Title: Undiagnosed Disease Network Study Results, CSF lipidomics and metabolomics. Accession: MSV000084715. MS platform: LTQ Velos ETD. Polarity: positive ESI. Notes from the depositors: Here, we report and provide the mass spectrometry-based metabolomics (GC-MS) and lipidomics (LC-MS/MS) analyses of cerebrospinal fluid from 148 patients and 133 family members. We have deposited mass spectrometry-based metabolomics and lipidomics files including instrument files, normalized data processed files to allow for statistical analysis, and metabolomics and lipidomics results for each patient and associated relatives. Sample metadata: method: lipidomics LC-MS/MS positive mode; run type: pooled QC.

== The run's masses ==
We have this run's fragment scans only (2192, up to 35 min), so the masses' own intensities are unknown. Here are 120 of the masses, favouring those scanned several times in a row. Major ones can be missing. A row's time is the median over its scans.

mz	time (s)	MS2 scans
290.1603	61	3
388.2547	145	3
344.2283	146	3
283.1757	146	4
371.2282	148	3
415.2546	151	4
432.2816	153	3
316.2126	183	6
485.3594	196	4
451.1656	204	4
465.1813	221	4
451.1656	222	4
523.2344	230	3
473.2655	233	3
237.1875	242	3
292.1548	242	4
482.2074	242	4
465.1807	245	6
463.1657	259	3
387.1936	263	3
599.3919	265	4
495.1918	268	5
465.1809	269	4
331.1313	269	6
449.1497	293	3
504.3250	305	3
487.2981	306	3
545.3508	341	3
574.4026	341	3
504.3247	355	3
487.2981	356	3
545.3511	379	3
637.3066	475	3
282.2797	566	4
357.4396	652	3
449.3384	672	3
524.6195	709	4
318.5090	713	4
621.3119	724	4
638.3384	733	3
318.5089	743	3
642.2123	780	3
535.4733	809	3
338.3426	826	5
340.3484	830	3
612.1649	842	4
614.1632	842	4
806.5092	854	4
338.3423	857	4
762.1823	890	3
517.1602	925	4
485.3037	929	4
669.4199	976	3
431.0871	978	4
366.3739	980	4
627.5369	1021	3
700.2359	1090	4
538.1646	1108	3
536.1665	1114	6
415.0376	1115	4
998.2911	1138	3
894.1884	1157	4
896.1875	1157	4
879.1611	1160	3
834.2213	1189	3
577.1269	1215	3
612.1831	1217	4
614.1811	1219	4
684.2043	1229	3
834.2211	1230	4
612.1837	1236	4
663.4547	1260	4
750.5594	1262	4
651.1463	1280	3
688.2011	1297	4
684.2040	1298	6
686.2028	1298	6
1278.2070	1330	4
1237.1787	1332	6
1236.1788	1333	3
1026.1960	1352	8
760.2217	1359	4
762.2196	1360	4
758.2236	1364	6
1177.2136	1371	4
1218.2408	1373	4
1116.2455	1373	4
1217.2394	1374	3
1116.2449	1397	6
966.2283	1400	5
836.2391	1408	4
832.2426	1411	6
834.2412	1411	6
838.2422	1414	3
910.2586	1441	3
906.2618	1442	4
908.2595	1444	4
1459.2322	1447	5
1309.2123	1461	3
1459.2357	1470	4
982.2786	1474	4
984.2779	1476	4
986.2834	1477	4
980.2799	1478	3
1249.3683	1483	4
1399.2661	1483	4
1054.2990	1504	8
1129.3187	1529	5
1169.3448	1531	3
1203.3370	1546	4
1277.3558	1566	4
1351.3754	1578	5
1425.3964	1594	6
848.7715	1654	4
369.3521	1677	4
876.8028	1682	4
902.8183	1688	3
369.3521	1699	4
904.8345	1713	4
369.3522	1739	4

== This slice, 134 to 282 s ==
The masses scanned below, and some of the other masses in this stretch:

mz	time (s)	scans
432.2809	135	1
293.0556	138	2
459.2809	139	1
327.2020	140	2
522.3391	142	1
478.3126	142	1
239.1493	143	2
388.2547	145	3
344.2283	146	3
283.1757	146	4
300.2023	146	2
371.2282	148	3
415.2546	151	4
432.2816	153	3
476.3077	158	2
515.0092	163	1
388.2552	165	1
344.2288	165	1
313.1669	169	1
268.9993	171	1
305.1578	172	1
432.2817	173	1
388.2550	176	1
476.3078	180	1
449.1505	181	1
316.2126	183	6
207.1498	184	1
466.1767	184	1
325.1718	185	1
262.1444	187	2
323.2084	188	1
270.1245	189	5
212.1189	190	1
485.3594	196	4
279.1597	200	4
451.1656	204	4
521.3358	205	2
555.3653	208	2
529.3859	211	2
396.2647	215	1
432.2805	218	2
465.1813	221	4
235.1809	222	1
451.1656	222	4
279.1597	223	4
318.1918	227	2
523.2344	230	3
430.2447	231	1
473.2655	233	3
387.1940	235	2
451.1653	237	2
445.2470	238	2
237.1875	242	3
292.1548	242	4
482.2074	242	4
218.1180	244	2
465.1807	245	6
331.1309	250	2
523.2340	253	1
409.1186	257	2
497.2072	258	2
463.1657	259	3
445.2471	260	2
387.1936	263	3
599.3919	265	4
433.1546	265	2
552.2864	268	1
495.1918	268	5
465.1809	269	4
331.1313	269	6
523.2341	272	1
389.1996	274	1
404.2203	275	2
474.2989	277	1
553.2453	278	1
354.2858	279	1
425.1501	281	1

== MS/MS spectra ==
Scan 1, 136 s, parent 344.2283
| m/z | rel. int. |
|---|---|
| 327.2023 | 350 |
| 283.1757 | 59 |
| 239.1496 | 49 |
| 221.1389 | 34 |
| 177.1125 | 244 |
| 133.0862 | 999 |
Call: C14H30O8, seen as [M+NH4]+; assigned to heptaethylene glycol, OCCOCCOCCOCCOCCOCCOCCO. Estimated probability 0.99. Likely class: Organooxygen compounds.
Peaks: 327.2023: C14H31O8+ (loss of NH3) | 283.1757: C12H27O7+ from *OCCOCCOCCOCCOCCOCCO | 239.1496: C10H23O6+ from *OCCOCCOCCOCCOCCO | 177.1125: C8H17O4+ from *CCOCCOCCOCCO | 133.0862: C6H13O3+ from *CCOCCOCCO
Chance of each structure for C14H30O8 [M+NH4]+: heptaethylene glycol, OCCOCCOCCOCCOCCOCCOCCO (99%) | other (1%)

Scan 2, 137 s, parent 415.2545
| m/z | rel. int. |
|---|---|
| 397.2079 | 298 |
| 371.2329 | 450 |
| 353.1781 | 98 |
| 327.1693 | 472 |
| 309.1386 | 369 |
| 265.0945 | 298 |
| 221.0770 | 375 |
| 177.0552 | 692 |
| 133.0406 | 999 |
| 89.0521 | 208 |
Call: Composition C18H39O10+; not identified further. This scan alone may not settle the call. Some main peaks are unassigned, so the spectrum may be mixed.

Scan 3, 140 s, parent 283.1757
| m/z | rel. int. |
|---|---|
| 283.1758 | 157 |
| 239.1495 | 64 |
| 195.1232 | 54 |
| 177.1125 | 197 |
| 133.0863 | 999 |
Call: Composition C12H27O7+; not identified further. Estimated probability 1.00. Likely class: Organooxygen compounds.
Peaks: 283.1758: C12H27O7+ precursor | 239.1495: C10H23O6+ (loss of C2H4O) | 195.1232: C8H19O5+ (loss of C4H8O2) | 177.1125: C8H17O4+ | 133.0863: C6H13O3+

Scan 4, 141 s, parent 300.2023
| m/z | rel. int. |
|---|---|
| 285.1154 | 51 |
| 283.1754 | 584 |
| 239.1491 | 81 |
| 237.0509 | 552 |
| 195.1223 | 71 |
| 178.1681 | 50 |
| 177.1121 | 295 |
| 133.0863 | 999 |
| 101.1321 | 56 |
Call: C12H26O7, seen as [M+NH4]+; assigned to Hexaethylene glycol, OCCOCCOCCOCCOCCOCCO. Estimated probability 0.95. Likely class: Organooxygen compounds.
Peaks: 283.1754: C12H27O7+ (loss of NH3) | 239.1491: C10H23O6+ from *OCCOCCOCCOCCOCCO | 133.0863: C6H13O3+ from *CCOCCOCCO | 101.1321: C7H17+
Chance of each structure for C12H26O7 [M+NH4]+: Hexaethylene glycol, OCCOCCOCCOCCOCCOCCO (95%) | other (5%)

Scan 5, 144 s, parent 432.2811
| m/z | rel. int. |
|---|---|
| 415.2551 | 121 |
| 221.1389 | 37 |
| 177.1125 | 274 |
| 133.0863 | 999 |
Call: C18H38O10, seen as [M+NH4]+; assigned to Nonaethylene glycol, OCCOCCOCCOCCOCCOCCOCCOCCOCCO. Estimated probability 0.92. Likely class: Organooxygen compounds.
Peaks: 415.2551: C18H39O10+ (loss of NH3) | 177.1125: C8H17O4+ from *CCOCCOCCOCCO | 133.0863: C6H13O3+ from *CCOCCOCCO
Chance of each structure for C18H38O10 [M+NH4]+: Nonaethylene glycol, OCCOCCOCCOCCOCCOCCOCCOCCOCCO (92%) | other (8%)

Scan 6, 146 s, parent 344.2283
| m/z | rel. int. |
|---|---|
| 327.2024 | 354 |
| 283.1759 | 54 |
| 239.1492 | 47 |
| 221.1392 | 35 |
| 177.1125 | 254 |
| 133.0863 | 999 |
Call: C14H30O8, seen as [M+NH4]+; assigned to heptaethylene glycol, OCCOCCOCCOCCOCCOCCOCCO. Estimated probability 0.99. Likely class: Organooxygen compounds.
Peaks: 327.2024: C14H31O8+ (loss of NH3) | 283.1759: C12H27O7+ from *OCCOCCOCCOCCOCCOCCO | 239.1492: C10H23O6+ from *OCCOCCOCCOCCOCCO | 177.1125: C8H17O4+ from *CCOCCOCCOCCO | 133.0863: C6H13O3+ from *CCOCCOCCO
Chance of each structure for C14H30O8 [M+NH4]+: heptaethylene glycol, OCCOCCOCCOCCOCCOCCOCCO (99%) | other (1%)

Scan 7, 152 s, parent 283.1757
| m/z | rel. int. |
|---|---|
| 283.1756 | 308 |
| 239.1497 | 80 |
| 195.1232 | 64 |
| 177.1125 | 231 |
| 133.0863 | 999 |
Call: Elutes with scan 4, and together they fit one molecule, C12H26O7, as [M+NH4]+ there and [M+H]+ here. So this ion is probably C12H27O7+.
Peaks: 283.1756: C12H27O7+ precursor | 239.1497: C10H23O6+ (loss of C2H4O) | 195.1232: C8H19O5+ (loss of C4H8O2) | 177.1125: C8H17O4+ | 133.0863: C6H13O3+

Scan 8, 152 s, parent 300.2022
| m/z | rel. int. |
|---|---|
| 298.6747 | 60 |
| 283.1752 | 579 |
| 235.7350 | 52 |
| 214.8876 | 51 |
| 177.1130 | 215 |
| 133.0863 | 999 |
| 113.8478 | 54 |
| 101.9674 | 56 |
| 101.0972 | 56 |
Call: C12H26O7, seen as [M+NH4]+; assigned to Hexaethylene glycol, OCCOCCOCCOCCOCCOCCO. Estimated probability 0.96. Likely class: Organooxygen compounds.
Peaks: 283.1752: C12H27O7+ (loss of NH3) | 133.0863: C6H13O3+ from *CCOCCOCCO | 101.0972: C6H13O+
Chance of each structure for C12H26O7 [M+NH4]+: Hexaethylene glycol, OCCOCCOCCOCCOCCOCCO (96%) | other (4%)

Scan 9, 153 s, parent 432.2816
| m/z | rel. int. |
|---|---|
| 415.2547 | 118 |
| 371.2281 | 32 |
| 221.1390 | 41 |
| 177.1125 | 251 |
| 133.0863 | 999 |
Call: C18H38O10, seen as [M+NH4]+; assigned to Nonaethylene glycol, OCCOCCOCCOCCOCCOCCOCCOCCOCCO. Estimated probability 0.92. Likely class: Organooxygen compounds.
Peaks: 415.2547: C18H39O10+ (loss of NH3) | 221.1390: C10H21O5+ from *CCOCCOCCOCCOCCO | 177.1125: C8H17O4+ from *CCOCCOCCOCCO | 133.0863: C6H13O3+ from *CCOCCOCCO
Chance of each structure for C18H38O10 [M+NH4]+: Nonaethylene glycol, OCCOCCOCCOCCOCCOCCOCCOCCOCCO (92%) | other (8%)

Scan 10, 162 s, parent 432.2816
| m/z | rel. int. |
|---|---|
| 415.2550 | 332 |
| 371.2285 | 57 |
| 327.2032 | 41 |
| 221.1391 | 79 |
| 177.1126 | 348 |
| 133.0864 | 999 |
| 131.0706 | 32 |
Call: C18H38O10, seen as [M+NH4]+; assigned to Nonaethylene glycol, OCCOCCOCCOCCOCCOCCOCCOCCOCCO. Estimated probability 0.92. Likely class: Organooxygen compounds.
Peaks: 415.2550: C18H39O10+ (loss of NH3) | 371.2285: C16H35O9+ from *OCCOCCOCCOCCOCCOCCOCCOCCO | 327.2032: C14H31O8+ from *OCCOCCOCCOCCOCCOCCOCCO | 221.1391: C10H21O5+ from *CCOCCOCCOCCOCCO | 177.1126: C8H17O4+ from *CCOCCOCCOCCO | 133.0864: C6H13O3+ from *CCOCCOCCO
Chance of each structure for C18H38O10 [M+NH4]+: Nonaethylene glycol, OCCOCCOCCOCCOCCOCCOCCOCCOCCO (92%) | other (8%)

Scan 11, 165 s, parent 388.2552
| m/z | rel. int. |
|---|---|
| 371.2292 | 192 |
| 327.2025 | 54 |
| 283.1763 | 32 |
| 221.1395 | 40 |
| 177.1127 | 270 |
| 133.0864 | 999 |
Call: C16H34O9, seen as [M+NH4]+; assigned to Octaethylene glycol, OCCOCCOCCOCCOCCOCCOCCOCCO. Estimated probability 0.92. Likely class: Organooxygen compounds.
Peaks: 371.2292: C16H35O9+ (loss of NH3) | 327.2025: C14H31O8+ from *OCCOCCOCCOCCOCCOCCOCCO | 177.1127: C8H17O4+ from *CCOCCOCCOCCO | 133.0864: C6H13O3+ from *CCOCCOCCO
Chance of each structure for C16H34O9 [M+NH4]+: Octaethylene glycol, OCCOCCOCCOCCOCCOCCOCCOCCO (92%) | other (8%)

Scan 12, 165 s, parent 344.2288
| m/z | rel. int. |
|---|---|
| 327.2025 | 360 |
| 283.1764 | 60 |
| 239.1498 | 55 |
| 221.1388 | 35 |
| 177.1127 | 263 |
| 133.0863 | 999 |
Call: C14H30O8, seen as [M+NH4]+; assigned to heptaethylene glycol, OCCOCCOCCOCCOCCOCCOCCO. Estimated probability 0.99. Likely class: Organooxygen compounds.
Peaks: 327.2025: C14H31O8+ (loss of NH3) | 283.1764: C12H27O7+ from *OCCOCCOCCOCCOCCOCCO | 239.1498: C10H23O6+ from *OCCOCCOCCOCCOCCO | 177.1127: C8H17O4+ from *CCOCCOCCOCCO | 133.0863: C6H13O3+ from *CCOCCOCCO
Chance of each structure for C14H30O8 [M+NH4]+: heptaethylene glycol, OCCOCCOCCOCCOCCOCCOCCO (99%) | other (1%)

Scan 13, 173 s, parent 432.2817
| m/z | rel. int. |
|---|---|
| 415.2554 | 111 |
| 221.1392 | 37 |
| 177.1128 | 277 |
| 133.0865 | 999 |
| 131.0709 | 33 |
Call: C18H38O10, seen as [M+NH4]+; assigned to Nonaethylene glycol, OCCOCCOCCOCCOCCOCCOCCOCCOCCO. Estimated probability 0.92. Likely class: Organooxygen compounds.
Peaks: 415.2554: C18H39O10+ (loss of NH3) | 177.1128: C8H17O4+ from *CCOCCOCCOCCO | 133.0865: C6H13O3+ from *CCOCCOCCO
Chance of each structure for C18H38O10 [M+NH4]+: Nonaethylene glycol, OCCOCCOCCOCCOCCOCCOCCOCCOCCO (92%) | other (8%)

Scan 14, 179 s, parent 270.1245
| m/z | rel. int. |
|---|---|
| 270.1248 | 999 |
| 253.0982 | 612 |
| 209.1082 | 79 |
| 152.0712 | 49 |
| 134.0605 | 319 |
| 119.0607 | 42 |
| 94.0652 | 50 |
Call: Likely formula C15H15N3O2 ([M+H]+, ion C15H16N3O2+). Estimated probability 0.93. Likely class: Benzene and substituted derivatives.
Peaks: 270.1248: C15H16N3O2+ precursor | 253.0982: C15H13N2O2+ (loss of NH3) | 209.1082: C14H13N2+ (loss of CH3NO2) | 152.0712: C8H10NO2+ | 134.0605: C8H8NO+ | 119.0607: C7H7N2+ | 94.0652: C6H8N+

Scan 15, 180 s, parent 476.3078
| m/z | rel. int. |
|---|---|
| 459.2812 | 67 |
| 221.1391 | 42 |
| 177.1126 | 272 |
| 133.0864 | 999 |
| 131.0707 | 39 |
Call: Likely decaethylene glycol, OCCOCCOCCOCCOCCOCCOCCOCCOCCOCCO (C20H42O11, [M+NH4]+). Estimated probability 0.87. Likely class: Organooxygen compounds.
Peaks: 459.2812: C20H43O11+ (loss of NH3) | 221.1391: C10H21O5+ from *CCOCCOCCOCCOCCO | 177.1126: C8H17O4+ from *CCOCCOCCOCCO | 133.0864: C6H13O3+ from *CCOCCOCCO
Chance of each structure for C20H42O11 [M+NH4]+: decaethylene glycol, OCCOCCOCCOCCOCCOCCOCCOCCOCCOCCO (87%) | other (13%)

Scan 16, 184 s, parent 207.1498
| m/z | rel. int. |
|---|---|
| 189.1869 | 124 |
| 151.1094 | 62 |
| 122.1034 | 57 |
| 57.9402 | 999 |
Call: Ion formula probably C12H19N2O+. This scan alone may not settle the call. Some main peaks are unassigned, so the spectrum may be mixed.

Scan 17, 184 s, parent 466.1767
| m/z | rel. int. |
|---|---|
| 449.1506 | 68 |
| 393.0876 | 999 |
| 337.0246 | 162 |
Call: Tentative formulas, best first: C28H24N3O4+, score 0.89. If right, neutral C28H23N3O4, [M+H]+. Under C28H24N3O4+: fragments: 449.1506 C28H21N2O4+, 393.0876 C24H13N2O4+.

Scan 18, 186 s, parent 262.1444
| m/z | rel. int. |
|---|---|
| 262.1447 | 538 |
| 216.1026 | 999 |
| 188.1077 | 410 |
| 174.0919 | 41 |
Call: Composition C15H20NO3+; not identified further. Estimated probability 0.98.
Peaks: 262.1447: C15H20NO3+ precursor | 216.1026: C13H14NO2+ (loss of C2H6O) | 188.1077: C12H14NO+ (loss of C3H6O2) | 174.0919: C11H12NO+ (loss of C4H8O2)

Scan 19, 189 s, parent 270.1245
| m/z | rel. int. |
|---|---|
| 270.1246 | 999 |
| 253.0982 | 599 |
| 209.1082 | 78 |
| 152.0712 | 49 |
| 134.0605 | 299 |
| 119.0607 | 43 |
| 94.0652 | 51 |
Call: Likely formula C15H15N3O2 ([M+H]+, ion C15H16N3O2+). Estimated probability 0.93. Likely class: Benzene and substituted derivatives.
Peaks: 270.1246: C15H16N3O2+ precursor | 253.0982: C15H13N2O2+ (loss of NH3) | 209.1082: C14H13N2+ (loss of CH3NO2) | 152.0712: C8H10NO2+ | 134.0605: C8H8NO+ | 119.0607: C7H7N2+ | 94.0652: C6H8N+

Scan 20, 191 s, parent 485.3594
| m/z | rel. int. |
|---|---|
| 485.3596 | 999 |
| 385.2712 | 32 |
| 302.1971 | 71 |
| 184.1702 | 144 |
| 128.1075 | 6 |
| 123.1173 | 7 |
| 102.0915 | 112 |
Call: Likely formula C26H48N2O6 ([M+H]+, ion C26H49N2O6+). Estimated probability 0.99. Likely class: Piperidines.
Peaks: 485.3596: C26H49N2O6+ precursor | 385.2712: C20H37N2O5+ | 302.1971: C15H28NO5+ | 184.1702: C11H22NO+ | 128.1075: C7H14NO+ | 123.1173: C9H15+ | 102.0915: C5H12NO+
Chance of each structure for C26H48N2O6 [M+H]+: CC1(C)CC(OC(=O)CCC(=O)OC2CC(C)(C)N(CCO)C(C)(C)C2)CC(C)(C)N1CCO (49%) | CCON1C(C)(C)CC(OC(=O)CCC(=O)OC2CC(C)(C)N(OCC)C(C)(C)C2)CC1(C)C (5%) | other (46%)

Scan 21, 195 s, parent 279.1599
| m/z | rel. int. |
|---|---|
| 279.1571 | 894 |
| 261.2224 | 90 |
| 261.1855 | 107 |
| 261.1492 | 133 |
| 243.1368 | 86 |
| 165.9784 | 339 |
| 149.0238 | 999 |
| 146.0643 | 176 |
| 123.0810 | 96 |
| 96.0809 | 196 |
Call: Composition C16H23O4+; not identified further. Estimated probability 0.98. Likely class: Benzene and substituted derivatives.
Peaks: 279.1571: C16H23O4+ precursor | 261.1492: C16H21O3+ (loss of H2O) | 149.0238: C8H5O3+ | 123.0810: C8H11O+
Chance of each structure for C16H22O4 [M+H]+: Dibutyl phthalate, CCCCOC(=O)c1ccccc1C(=O)OCCCC (10%) | Diisobutyl phthalate, CC(C)COC(=O)c1ccccc1C(=O)OCC(C)C (4%) | other (86%)

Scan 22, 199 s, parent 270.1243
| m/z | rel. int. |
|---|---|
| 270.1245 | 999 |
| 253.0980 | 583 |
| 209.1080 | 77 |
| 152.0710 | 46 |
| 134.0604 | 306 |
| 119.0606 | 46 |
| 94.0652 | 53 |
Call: Likely formula C15H15N3O2 ([M+H]+, ion C15H16N3O2+). Estimated probability 0.93. Likely class: Benzene and substituted derivatives.
Peaks: 270.1245: C15H16N3O2+ precursor | 253.0980: C15H13N2O2+ (loss of NH3) | 209.1080: C14H13N2+ (loss of CH3NO2) | 152.0710: C8H10NO2+ | 134.0604: C8H8NO+ | 119.0606: C7H7N2+ | 94.0652: C6H8N+

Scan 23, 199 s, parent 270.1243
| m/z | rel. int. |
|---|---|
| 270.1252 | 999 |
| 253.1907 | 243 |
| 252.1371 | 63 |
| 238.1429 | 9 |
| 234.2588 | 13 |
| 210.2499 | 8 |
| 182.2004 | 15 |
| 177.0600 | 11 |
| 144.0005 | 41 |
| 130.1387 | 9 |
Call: Composition C15H16N3O2+; not identified further. This scan alone may not settle the call.

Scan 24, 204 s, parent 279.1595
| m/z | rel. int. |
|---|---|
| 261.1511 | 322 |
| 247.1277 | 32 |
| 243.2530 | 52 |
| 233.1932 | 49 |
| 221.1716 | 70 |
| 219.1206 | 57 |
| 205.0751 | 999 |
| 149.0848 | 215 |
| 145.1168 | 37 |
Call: Composition C16H23O4+; not identified further. This scan alone may not settle the call. Some main peaks are unassigned, so the spectrum may be mixed.

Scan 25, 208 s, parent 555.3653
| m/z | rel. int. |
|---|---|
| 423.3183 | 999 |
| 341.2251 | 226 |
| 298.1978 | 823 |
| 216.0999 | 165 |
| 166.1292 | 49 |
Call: Ion formula probably C29H51N2O8+. This scan alone may not settle the call.

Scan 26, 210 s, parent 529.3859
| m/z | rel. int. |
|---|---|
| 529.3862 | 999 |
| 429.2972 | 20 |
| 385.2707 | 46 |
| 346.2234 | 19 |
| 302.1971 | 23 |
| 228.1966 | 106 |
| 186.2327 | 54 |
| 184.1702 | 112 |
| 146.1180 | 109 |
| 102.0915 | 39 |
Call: Composition C28H53N2O7+; not identified further. Estimated probability 0.97.
Peaks: 529.3862: C28H53N2O7+ precursor | 429.2972: C22H41N2O6+ | 385.2707: C20H37N2O5+ | 346.2234: C17H32NO6+ | 302.1971: C15H28NO5+ | 228.1966: C13H26NO2+ | 184.1702: C11H22NO+ | 146.1180: C7H16NO2+ | 102.0915: C5H12NO+

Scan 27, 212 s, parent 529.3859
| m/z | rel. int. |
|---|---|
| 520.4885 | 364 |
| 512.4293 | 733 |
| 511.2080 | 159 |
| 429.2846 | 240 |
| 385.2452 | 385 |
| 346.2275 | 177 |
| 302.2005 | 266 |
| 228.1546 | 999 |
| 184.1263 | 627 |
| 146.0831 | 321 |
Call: Composition C28H53N2O7+; not identified further. This scan alone may not settle the call.

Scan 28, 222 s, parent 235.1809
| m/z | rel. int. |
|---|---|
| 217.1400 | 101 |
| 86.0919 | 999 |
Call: Likely formula C14H22N2O ([M+H]+, ion C14H23N2O+). Some main peaks are unassigned, so the spectrum may be mixed.

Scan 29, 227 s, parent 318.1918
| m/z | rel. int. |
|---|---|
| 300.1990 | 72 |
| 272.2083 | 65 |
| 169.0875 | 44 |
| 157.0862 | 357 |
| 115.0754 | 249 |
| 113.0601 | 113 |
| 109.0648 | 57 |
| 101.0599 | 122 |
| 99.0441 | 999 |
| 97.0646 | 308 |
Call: Likely formula C15H24O6 ([M+NH4]+, ion C15H28NO6+). Estimated probability 0.91.
Peaks: 157.0862: C8H13O3+ | 115.0754: C6H11O2+ | 113.0601: C6H9O2+ | 109.0648: C7H9O+ | 101.0599: C5H9O2+ | 99.0441: C5H7O2+ | 97.0646: C6H9O+

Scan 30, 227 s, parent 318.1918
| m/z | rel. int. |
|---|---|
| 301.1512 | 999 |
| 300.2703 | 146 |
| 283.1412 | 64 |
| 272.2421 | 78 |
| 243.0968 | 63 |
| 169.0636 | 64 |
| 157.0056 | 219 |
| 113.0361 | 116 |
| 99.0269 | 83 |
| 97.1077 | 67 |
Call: Composition C15H28NO6+; not identified further. This scan alone may not settle the call.

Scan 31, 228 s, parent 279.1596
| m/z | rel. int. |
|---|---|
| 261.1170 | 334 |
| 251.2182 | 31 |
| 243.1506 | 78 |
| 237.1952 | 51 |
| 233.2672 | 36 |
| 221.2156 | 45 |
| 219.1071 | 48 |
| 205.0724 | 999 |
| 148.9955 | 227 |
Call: Composition C16H23O4+; not identified further. This scan alone may not settle the call. Some main peaks are unassigned, so the spectrum may be mixed.

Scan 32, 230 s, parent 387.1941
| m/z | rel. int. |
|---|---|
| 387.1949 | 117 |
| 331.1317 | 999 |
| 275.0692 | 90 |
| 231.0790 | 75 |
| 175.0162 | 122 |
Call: Tentative formulas, best first: C19H32O6P+, score 0.34. Precursor loses C4H8 to 331.1317.

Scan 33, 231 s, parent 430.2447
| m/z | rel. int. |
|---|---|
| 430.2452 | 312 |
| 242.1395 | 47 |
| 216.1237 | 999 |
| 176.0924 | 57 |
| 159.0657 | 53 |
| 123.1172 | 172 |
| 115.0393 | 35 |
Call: Likely COC(=O)CCC(=O)OCCN1C(C)(C)CC(OC(=O)CCC(=O)OC)CC1(C)C (C21H35NO8, [M+H]+). Estimated probability 0.76. Likely class: Carboxylic acids and derivatives.
Peaks: 430.2452: C21H36NO8+ precursor | 242.1395: C12H20NO4+ | 216.1237: C10H18NO4+ | 176.0924: C7H14NO4+ | 159.0657: C7H11O4+ from *CCOC(=O)CCC(=O)OC | 123.1172: C9H15+
Chance of each structure for C21H35NO8 [M+H]+: COC(=O)CCC(=O)OCCN1C(C)(C)CC(OC(=O)CCC(=O)OC)CC1(C)C (76%) | other (24%)

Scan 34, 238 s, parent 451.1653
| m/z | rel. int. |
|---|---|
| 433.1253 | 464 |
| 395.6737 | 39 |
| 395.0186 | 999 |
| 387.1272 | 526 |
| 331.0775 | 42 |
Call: Ion formula probably C23H24ClN6O2+. Some main peaks are unassigned, so the spectrum may be mixed.

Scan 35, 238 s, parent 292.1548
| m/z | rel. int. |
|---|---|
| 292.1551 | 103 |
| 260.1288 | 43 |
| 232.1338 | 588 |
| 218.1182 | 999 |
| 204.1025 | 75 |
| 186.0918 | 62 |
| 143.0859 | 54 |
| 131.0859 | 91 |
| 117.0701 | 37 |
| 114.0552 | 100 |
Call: Composition C16H22NO4+; not identified further. Estimated probability 1.00.
Peaks: 292.1551: C16H22NO4+ precursor | 260.1288: C15H18NO3+ (loss of CH4O) | 232.1338: C14H18NO2+ (loss of C2H4O2) | 218.1182: C13H16NO2+ (loss of C3H6O2) | 204.1025: C12H14NO2+ (loss of C4H8O2) | 186.0918: C12H12NO+ | 143.0859: C11H11+ | 131.0859: C10H11+ | 114.0552: C5H8NO2+

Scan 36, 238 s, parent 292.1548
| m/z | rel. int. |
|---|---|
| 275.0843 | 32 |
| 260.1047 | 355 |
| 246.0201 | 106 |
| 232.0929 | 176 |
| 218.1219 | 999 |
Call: Ion formula probably C16H22NO4+. Some main peaks are unassigned, so the spectrum may be mixed.

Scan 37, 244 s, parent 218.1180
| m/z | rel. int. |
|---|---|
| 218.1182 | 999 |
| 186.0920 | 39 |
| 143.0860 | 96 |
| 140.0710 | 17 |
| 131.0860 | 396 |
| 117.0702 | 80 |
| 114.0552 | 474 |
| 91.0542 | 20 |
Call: Composition C13H16NO2+; not identified further. Estimated probability 0.99.
Peaks: 218.1182: C13H16NO2+ precursor | 186.0920: C12H12NO+ (loss of CH4O) | 143.0860: C11H11+ (loss of C2H5NO2) | 131.0860: C10H11+ (loss of C3H5NO2) | 117.0702: C9H9+ | 114.0552: C5H8NO2+ | 91.0542: C7H7+

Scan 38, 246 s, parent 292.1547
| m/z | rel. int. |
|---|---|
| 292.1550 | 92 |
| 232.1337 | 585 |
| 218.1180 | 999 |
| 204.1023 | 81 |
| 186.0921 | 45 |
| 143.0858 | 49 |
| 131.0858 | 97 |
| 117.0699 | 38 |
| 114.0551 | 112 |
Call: Composition C16H22NO4+; not identified further. Estimated probability 1.00.
Peaks: 292.1550: C16H22NO4+ precursor | 232.1337: C14H18NO2+ (loss of C2H4O2) | 218.1180: C13H16NO2+ (loss of C3H6O2) | 204.1023: C12H14NO2+ (loss of C4H8O2) | 186.0921: C12H12NO+ | 143.0858: C11H11+ | 131.0858: C10H11+ | 114.0551: C5H8NO2+

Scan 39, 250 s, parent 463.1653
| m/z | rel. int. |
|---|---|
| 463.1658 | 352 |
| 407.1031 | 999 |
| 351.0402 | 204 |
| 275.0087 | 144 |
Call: Tentative formulas, best first: C20H33O8P2+, score 0.46. Precursor loses C4H8 to 407.1031.

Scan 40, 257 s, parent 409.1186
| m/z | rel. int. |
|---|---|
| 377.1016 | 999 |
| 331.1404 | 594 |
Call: Reads as metal adduct ion. This scan alone may not settle the call. Estimated probability 0.79.

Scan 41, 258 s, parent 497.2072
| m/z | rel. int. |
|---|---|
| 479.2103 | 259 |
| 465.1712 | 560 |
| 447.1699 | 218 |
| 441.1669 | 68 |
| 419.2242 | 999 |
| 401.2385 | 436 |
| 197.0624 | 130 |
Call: Ion formula probably C25H30ClN6O3+. This scan alone may not settle the call.

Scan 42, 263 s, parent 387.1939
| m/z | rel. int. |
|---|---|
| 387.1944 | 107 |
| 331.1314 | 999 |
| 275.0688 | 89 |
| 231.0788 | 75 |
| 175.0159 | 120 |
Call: Tentative formulas, best first: C19H32O6P+, score 0.59. Under C19H32O6P+: assigned ions: 331.1314 C15H24O6P+, 275.0688 C11H16O6P+, 231.0788 C10H16O4P+, 175.0159 C6H8O4P+. Precursor loses C4H8 to 331.1314.

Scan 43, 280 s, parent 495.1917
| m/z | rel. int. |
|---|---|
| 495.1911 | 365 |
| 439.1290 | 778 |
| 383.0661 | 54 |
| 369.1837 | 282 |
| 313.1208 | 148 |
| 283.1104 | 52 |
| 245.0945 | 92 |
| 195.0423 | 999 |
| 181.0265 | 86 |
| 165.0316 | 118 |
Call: Tentative formulas, best first: C21H37O9P2+, score 0.73. If right, neutral C21H36O9P2, [M+H]+. Under C21H37O9P2+: assigned ions: 439.1290 C17H29O9P2+, 383.0661 C13H21O9P2+, 369.1837 C19H30O5P+, 313.1208 C15H22O5P+, 283.1104 C14H20O4P+, 245.0945 C11H18O4P+, 195.0423 C6H12O5P+, 181.0265 C5H10O5P+, 165.0316 C5H10O4P+. Precursor loses C4H8 to 439.1290.

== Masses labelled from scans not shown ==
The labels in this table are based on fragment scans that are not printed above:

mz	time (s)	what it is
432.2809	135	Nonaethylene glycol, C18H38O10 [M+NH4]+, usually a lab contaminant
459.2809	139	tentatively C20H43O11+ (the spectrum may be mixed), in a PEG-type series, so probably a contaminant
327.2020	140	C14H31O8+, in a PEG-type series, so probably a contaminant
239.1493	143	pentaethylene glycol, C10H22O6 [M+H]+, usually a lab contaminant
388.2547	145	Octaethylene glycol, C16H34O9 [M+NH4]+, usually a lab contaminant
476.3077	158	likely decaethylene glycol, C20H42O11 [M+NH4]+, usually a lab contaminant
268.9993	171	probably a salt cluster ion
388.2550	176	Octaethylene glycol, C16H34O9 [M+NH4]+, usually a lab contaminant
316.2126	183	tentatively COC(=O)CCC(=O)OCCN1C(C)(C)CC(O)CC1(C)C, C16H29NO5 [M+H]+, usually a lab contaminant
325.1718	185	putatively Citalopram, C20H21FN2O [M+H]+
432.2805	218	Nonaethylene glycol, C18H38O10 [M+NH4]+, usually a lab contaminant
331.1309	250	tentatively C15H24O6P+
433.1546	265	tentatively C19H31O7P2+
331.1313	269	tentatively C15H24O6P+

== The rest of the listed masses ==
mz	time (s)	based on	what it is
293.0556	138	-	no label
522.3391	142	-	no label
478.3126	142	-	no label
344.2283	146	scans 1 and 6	heptaethylene glycol, C14H30O8 [M+NH4]+, usually a lab contaminant
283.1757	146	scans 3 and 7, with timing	probably [M+H]+ of the molecule that gives 300.2023 (Hexaethylene glycol), usually a lab contaminant
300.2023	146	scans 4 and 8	Hexaethylene glycol, C12H26O7 [M+NH4]+, usually a lab contaminant
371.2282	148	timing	probably [M+H]+ of the molecule that gives 388.2547 (Octaethylene glycol), usually a lab contaminant
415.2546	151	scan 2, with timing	probably [M+H]+ of the molecule that gives 432.2816 (Nonaethylene glycol), usually a lab contaminant
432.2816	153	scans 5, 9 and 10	Nonaethylene glycol, C18H38O10 [M+NH4]+, usually a lab contaminant
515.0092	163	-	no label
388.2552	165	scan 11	Octaethylene glycol, C16H34O9 [M+NH4]+, usually a lab contaminant
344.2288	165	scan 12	heptaethylene glycol, C14H30O8 [M+NH4]+, usually a lab contaminant
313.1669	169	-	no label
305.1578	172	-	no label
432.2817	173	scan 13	Nonaethylene glycol, C18H38O10 [M+NH4]+, usually a lab contaminant
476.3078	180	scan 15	likely decaethylene glycol, C20H42O11 [M+NH4]+, usually a lab contaminant
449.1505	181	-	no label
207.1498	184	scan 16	tentatively C12H19N2O+ (the spectrum may be mixed)
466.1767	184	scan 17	no label
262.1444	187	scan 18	C15H20NO3+
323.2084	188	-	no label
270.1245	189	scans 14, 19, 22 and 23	probably C15H15N3O2 [M+H]+
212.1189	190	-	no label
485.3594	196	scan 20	probably C26H48N2O6 [M+H]+
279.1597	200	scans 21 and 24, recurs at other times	C16H23O4+ (perhaps background, or a peak's tail)
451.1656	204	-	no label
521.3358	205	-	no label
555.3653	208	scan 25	tentatively C29H51N2O8+
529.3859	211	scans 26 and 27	C28H53N2O7+
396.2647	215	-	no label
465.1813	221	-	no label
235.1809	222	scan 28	probably C14H22N2O [M+H]+ (the spectrum may be mixed)
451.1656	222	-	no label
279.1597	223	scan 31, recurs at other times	probably C16H23O4+ (the spectrum may be mixed) (perhaps background, or a peak's tail)
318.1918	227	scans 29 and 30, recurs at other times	probably C15H24O6 [M+NH4]+ (perhaps background, or a peak's tail)
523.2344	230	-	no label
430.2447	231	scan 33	likely COC(=O)CCC(=O)OCCN1C(C)(C)CC(OC(=O)CCC(=O)OC)CC1(C)C, C21H35NO8 [M+H]+, usually a lab contaminant
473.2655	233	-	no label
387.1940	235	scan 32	no label
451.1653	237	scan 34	tentatively C23H24ClN6O2+ (the spectrum may be mixed)
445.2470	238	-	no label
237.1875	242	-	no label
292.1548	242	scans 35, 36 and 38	C16H22NO4+
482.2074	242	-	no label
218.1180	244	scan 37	C13H16NO2+
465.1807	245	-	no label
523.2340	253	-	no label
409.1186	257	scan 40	probably a metal adduct ion
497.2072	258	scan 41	tentatively C25H30ClN6O3+
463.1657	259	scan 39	no label
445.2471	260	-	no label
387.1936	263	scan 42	no label
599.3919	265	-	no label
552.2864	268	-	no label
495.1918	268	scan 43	no label
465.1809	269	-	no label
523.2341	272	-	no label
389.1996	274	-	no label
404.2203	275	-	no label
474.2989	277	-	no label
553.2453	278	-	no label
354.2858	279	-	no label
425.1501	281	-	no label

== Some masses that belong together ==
- At 145 s, 2 masses probably come from one molecule, Octaethylene glycol (C16H34O9), usually a lab contaminant: 388.2547 [M+NH4]+ and 371.2282 [M+H]+.
- At 146 s, 2 masses probably come from one molecule, Hexaethylene glycol (C12H26O7), usually a lab contaminant: 300.2023 [M+NH4]+ and 283.1757 [M+H]+.
- At 153 s, 2 masses probably come from one molecule, Nonaethylene glycol (C18H38O10), usually a lab contaminant: 432.2816 [M+NH4]+ and 415.2546 [M+H]+.